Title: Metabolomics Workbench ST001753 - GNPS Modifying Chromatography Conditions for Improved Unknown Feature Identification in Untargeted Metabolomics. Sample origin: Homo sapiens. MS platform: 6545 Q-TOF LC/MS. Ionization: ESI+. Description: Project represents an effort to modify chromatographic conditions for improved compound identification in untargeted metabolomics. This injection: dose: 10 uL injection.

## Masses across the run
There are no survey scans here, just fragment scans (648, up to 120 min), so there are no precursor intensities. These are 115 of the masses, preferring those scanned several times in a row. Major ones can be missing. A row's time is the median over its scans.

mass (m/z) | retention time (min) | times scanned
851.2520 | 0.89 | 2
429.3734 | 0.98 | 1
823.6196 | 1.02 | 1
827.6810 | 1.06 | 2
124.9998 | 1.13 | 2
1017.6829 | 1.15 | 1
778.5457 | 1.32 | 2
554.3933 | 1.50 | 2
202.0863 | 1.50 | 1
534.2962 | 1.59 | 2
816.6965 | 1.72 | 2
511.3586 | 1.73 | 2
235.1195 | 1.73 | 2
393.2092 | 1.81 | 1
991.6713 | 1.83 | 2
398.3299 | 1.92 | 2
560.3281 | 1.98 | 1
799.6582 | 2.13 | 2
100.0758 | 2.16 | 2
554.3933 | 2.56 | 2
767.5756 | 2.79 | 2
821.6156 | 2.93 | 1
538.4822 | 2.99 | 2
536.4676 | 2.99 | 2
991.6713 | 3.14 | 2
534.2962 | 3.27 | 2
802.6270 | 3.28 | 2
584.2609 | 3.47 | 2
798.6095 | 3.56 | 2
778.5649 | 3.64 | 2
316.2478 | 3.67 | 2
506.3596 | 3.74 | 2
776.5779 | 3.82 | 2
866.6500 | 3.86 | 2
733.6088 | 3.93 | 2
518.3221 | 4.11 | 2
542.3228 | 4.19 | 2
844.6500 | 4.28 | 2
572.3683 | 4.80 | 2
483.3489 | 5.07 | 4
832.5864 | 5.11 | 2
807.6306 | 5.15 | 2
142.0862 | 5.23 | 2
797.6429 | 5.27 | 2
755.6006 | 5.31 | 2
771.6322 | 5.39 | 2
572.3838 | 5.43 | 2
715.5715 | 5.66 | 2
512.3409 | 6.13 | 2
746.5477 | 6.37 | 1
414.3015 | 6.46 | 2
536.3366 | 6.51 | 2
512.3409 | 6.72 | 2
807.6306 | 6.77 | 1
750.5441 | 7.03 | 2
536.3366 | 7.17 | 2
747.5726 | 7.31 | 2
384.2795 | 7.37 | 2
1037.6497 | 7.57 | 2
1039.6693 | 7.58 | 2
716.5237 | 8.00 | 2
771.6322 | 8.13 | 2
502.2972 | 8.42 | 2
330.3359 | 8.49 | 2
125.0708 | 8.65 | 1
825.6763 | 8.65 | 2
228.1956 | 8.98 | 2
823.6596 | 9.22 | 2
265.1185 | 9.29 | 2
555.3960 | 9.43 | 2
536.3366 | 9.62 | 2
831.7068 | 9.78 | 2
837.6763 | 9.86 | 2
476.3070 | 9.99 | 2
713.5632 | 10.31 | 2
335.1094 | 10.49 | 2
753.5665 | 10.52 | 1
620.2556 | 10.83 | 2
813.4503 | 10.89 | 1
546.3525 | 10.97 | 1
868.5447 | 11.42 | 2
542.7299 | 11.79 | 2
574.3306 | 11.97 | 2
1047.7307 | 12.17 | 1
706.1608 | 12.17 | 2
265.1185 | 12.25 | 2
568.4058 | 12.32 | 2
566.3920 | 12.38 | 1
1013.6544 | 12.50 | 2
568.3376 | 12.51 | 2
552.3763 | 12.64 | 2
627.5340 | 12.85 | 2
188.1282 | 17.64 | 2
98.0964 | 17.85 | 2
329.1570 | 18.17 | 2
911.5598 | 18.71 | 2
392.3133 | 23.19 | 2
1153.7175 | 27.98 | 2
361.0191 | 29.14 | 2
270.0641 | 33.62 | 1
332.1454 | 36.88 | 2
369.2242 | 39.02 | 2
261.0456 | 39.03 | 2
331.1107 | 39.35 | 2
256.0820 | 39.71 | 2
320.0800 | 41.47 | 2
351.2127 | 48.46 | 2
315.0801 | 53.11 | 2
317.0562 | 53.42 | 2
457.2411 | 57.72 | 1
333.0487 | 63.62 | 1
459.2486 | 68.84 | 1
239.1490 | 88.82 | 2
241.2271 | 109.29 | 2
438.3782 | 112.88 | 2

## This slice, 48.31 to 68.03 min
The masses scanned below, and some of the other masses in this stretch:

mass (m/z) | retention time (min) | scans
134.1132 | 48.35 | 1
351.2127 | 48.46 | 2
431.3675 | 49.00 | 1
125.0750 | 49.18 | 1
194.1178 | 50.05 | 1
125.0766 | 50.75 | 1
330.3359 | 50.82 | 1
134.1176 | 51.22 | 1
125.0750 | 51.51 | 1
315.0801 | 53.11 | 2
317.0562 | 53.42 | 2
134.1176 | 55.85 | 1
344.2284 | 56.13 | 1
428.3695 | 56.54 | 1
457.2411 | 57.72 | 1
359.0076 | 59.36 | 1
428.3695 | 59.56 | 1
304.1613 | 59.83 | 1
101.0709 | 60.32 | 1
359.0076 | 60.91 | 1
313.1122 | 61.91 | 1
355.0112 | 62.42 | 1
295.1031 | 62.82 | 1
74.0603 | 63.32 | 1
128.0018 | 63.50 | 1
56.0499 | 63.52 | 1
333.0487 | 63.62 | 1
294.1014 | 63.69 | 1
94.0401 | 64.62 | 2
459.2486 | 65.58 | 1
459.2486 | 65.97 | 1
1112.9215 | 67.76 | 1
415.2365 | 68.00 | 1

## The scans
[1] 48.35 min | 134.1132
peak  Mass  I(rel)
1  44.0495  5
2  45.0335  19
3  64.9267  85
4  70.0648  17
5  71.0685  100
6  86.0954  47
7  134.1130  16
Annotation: No annotation.

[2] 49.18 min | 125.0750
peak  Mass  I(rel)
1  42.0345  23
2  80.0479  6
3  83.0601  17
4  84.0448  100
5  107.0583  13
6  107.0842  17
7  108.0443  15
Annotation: Unknown.

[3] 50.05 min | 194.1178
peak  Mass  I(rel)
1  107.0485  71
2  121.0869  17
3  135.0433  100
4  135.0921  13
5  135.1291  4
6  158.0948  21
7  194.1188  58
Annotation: Composition C11H16NO2+; not identified further.
Peak assignments:
- 107.0485 = C7H7O+ (loss of C4H9NO)
- 135.0433 = C8H7O2+ (loss of C3H9N)
- 194.1188 = C11H16NO2+ precursor
Chance of each structure:
- (4-carboxyphenyl)methyl-trimethylazanium, C[N+](C)(C)Cc1ccc(C(=O)O)cc1 as [M]+: 14%
- 2-phenyl-2-(trimethylazaniumyl)acetate, C[N+](C)(C)C(C(=O)[O-])c1ccccc1 as [M+H]+: 3%
- C[N+](C)(C)CC(=O)c1ccc(O)cc1 as [M]+ (in silico): 3%
- other: 80%

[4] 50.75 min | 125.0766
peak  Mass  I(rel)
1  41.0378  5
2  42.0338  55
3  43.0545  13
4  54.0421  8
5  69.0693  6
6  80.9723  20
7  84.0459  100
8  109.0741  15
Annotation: No confident match or formula.

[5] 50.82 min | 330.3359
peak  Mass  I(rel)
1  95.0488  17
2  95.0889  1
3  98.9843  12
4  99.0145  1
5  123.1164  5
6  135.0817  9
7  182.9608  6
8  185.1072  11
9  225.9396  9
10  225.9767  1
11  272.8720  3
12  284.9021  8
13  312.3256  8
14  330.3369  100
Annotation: Neutral losses: H2O to 312.3256. Low-mass fragments fit 123.1164 C9H15+.

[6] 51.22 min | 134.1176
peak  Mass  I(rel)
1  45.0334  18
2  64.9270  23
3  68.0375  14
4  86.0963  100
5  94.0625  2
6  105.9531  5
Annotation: Ion C6H16NO2+, likely [M+H]+ of C6H15NO2; structure open.
Peak assignments:
- 45.0334 = C2H5O+ (loss of C4H11NO)
- 86.0963 = C5H12N+ (loss of CH4O2)

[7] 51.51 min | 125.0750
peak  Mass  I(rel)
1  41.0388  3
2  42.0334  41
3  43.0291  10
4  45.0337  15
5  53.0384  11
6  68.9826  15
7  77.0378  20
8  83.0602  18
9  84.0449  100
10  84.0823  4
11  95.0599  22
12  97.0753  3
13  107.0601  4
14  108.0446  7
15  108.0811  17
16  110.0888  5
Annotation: No confident match or formula.

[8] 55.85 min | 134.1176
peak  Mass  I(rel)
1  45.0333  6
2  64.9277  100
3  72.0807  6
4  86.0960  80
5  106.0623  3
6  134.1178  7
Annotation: Ion C6H16NO2+, likely [M+H]+ of C6H15NO2; structure open.

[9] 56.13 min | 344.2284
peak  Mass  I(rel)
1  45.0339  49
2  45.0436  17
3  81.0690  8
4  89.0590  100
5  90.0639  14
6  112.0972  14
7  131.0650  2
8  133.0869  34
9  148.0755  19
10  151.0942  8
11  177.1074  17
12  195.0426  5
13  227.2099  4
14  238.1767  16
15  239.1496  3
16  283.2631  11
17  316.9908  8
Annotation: Low-mass fragments fit 89.0590 C4H9O2+, 45.0339 C2H5O+. Often a marker: 89.0590 (polyethylene glycol unit); isomers are possible.

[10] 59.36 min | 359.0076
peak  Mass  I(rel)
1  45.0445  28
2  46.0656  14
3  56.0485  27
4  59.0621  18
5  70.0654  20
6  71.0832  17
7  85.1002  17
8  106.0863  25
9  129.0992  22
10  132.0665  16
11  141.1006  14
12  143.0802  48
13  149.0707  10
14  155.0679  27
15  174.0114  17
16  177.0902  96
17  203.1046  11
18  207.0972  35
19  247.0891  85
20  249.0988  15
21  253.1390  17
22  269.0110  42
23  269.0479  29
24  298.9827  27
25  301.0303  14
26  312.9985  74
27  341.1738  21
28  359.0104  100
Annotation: Low-mass fragments fit 106.0863 C4H12NO2+, 85.1002 C6H13+, 70.0654 C4H8N+, 56.0485 C3H6N+, 46.0656 C2H8N+. Often a marker: 70.0654 (proline immonium); isomers are possible. Tentative formulas, best first: C13H16BrN2O3S+ 0.09.

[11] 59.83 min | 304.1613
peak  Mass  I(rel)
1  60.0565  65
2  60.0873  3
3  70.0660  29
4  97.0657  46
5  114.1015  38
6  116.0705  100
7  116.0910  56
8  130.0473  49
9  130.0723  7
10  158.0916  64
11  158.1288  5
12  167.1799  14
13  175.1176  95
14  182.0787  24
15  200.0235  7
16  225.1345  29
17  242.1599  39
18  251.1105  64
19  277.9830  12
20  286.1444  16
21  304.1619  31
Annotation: Neutral losses: C5H7NO3 to 175.1176. Low-mass fragments fit 116.0705 C5H10NO2+, 114.1015 C5H12N3+, 97.0657 C6H9O+, 70.0660 C4H8N+. Often a marker: 70.0660 (proline immonium); isomers are possible. Tentative formulas, best first: C11H22N5O5+ 0.20.

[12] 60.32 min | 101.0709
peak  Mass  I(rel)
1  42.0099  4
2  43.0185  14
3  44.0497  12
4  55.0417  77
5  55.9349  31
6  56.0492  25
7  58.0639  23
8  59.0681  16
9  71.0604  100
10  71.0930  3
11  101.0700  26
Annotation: Neutral losses: CH2O to 71.0604, HNCO to 58.0639, CH3NO to 56.0492. Low-mass fragments fit 71.0604 C3H7N2+, 58.0639 C3H8N+, 56.0492 C3H6N+, 44.0497 C2H6N+, 43.0185 C2H3O+.

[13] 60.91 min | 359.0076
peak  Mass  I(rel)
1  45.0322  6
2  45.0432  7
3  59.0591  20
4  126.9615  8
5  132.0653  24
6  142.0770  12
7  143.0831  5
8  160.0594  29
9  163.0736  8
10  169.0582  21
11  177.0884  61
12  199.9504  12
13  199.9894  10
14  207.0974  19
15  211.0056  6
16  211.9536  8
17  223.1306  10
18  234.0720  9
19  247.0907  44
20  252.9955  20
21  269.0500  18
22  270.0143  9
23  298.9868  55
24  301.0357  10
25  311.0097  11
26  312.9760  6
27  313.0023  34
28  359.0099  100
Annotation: Neutral losses: CH2O2 to 313.0023, C2H4O2 to 298.9868. Low-mass fragments fit 132.0653 C5H10NO3+, 59.0591 C2H7N2+, 45.0322 C2H5O+.

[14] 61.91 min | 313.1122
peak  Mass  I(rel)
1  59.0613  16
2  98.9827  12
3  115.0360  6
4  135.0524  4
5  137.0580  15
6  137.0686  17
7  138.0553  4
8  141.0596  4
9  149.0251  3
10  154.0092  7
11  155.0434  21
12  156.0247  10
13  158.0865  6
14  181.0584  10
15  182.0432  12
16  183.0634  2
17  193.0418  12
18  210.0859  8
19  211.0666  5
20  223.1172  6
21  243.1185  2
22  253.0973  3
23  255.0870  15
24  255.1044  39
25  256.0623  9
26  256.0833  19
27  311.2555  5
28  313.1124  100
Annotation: Low-mass fragments fit 59.0613 C2H7N2+.

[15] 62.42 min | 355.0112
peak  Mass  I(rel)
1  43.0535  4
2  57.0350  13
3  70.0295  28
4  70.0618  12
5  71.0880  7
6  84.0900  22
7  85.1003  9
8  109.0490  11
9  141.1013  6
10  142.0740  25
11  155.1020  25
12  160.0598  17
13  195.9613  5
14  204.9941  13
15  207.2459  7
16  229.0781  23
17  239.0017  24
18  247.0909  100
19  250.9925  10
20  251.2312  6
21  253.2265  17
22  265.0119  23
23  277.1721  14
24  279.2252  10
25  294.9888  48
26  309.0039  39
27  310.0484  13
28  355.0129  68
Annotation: Neutral losses: CH2O2 to 309.0039, C2H4O2 to 294.9888. Low-mass fragments fit 85.1003 C6H13+, 70.0295 C3H4NO+.

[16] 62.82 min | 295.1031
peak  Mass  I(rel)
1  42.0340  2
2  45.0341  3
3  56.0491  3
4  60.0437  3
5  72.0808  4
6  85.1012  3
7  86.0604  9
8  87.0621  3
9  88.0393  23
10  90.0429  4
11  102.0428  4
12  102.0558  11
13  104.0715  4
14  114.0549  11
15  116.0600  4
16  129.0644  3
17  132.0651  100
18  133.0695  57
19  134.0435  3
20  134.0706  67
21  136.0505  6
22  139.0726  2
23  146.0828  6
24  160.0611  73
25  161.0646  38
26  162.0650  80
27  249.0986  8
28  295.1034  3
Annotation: Low-mass fragments fit 132.0651 C5H10NO3+, 114.0549 C5H8NO2+, 102.0558 C4H8NO2+, 88.0393 C3H6NO2+, 86.0604 C4H8NO+. Tentative formulas, best first: C12H15N4O5+ 0.41.

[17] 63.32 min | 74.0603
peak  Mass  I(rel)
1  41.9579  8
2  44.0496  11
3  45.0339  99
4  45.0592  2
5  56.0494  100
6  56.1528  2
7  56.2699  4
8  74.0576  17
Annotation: Ion C3H8NO+, likely [M+H]+ of C3H7NO; structure open.
Peak assignments:
- 44.0496 = C2H6N+ (loss of CH2O)
- 45.0339 = C2H5O+ (loss of CH3N)
- 56.0494 = C3H6N+ (loss of H2O)

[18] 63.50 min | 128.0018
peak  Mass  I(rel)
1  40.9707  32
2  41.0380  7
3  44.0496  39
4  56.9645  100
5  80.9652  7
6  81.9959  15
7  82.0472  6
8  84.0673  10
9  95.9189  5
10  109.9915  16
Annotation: Neutral losses: H2O to 109.9915, CH2O2 to 81.9959.

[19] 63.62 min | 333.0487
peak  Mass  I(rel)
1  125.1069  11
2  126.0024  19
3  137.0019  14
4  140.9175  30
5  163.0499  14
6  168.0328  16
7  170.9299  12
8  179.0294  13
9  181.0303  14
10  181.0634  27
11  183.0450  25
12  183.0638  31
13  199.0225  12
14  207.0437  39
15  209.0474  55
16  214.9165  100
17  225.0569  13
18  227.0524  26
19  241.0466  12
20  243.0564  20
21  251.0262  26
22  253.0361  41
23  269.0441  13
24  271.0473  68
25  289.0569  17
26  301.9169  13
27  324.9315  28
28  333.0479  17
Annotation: Neutral losses: CO2 to 289.0569. Low-mass fragments fit 125.1069 C7H13N2+.

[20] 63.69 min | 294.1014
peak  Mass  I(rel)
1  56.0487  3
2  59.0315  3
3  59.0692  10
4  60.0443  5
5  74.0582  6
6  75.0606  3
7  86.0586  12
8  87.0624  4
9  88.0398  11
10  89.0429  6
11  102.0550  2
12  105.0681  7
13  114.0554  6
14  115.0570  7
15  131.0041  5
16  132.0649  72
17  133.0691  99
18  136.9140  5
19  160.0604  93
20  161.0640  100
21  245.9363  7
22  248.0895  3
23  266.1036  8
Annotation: Composition C10H17N2O8+; not identified further. What was isolated is the M+1 isotope of that ion.

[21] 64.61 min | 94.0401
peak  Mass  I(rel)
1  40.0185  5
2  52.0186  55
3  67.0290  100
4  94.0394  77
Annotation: Ion C4H4N3+, likely [M+H]+ of C4H3N3; structure open.
Peak assignments:
- 40.0185 = C2H2N+ (loss of C2H2N2)
- 52.0186 = C3H2N+ (loss of CH2N2)
- 67.0290 = C3H3N2+ (loss of HCN)
- 94.0394 = C4H4N3+ precursor
Chance of each structure for C4H3N3 [M+H]+:
- 1H-imidazole-5-carbonitrile, N#Cc1cnc[nH]1: 8%
- 2-(aminomethylidene)propanedinitrile, N#CC(C#N)=CN: 7%
- other: 85%

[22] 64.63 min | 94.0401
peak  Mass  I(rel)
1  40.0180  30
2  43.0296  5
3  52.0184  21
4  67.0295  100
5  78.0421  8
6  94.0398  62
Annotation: Ion C4H4N3+, likely [M+H]+ of C4H3N3; structure open.
Peak assignments:
- 40.0180 = C2H2N+ (loss of C2H2N2)
- 52.0184 = C3H2N+ (loss of CH2N2)
- 67.0295 = C3H3N2+ (loss of HCN)
- 94.0398 = C4H4N3+ precursor
Chance of each structure for C4H3N3 [M+H]+:
- 1H-imidazole-5-carbonitrile, N#Cc1cnc[nH]1: 8%
- 2-(aminomethylidene)propanedinitrile, N#CC(C#N)=CN: 7%
- other: 85%

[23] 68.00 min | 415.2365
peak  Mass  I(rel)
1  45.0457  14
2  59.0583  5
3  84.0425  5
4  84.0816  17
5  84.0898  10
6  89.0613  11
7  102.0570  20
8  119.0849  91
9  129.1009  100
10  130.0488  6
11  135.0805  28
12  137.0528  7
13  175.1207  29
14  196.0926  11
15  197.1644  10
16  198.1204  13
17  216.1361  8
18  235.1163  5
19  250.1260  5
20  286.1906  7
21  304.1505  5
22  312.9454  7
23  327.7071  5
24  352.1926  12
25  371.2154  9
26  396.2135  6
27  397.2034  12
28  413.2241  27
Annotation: Low-mass fragments fit 119.0849 C9H11+, 84.0816 C5H10N+. Often a marker: 84.0816 (lysine or pipecolate immonium); isomers are possible.

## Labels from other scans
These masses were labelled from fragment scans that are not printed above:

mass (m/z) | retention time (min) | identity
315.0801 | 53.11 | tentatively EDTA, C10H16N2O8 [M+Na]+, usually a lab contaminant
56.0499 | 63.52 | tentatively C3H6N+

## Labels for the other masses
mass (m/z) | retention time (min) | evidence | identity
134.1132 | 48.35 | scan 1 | unknown
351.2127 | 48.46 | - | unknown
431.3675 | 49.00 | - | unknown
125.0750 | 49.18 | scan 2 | unknown
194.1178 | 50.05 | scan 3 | C11H16NO2+
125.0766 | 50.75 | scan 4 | unknown
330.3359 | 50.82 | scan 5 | unknown
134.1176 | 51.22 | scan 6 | probably C6H15NO2 [M+H]+
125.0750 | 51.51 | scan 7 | unknown
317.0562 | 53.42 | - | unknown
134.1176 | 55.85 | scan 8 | probably C6H15NO2 [M+H]+
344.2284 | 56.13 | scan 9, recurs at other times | unknown (perhaps background, or a peak's tail)
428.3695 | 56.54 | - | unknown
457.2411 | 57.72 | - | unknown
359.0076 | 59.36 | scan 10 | unknown
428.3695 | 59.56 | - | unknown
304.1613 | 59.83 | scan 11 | unknown
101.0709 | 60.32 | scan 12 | unknown
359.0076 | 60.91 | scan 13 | unknown
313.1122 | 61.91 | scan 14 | unknown
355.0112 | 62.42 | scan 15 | unknown
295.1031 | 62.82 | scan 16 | unknown
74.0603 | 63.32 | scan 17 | probably C3H7NO [M+H]+
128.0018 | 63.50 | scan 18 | unknown
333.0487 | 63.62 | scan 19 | unknown
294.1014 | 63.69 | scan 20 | perhaps an isotope peak of C10H17N2O8+
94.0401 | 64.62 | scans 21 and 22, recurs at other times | probably C4H3N3 [M+H]+ (perhaps background, or a peak's tail)
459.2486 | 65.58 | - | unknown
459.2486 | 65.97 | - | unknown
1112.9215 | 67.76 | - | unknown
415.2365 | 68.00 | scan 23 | unknown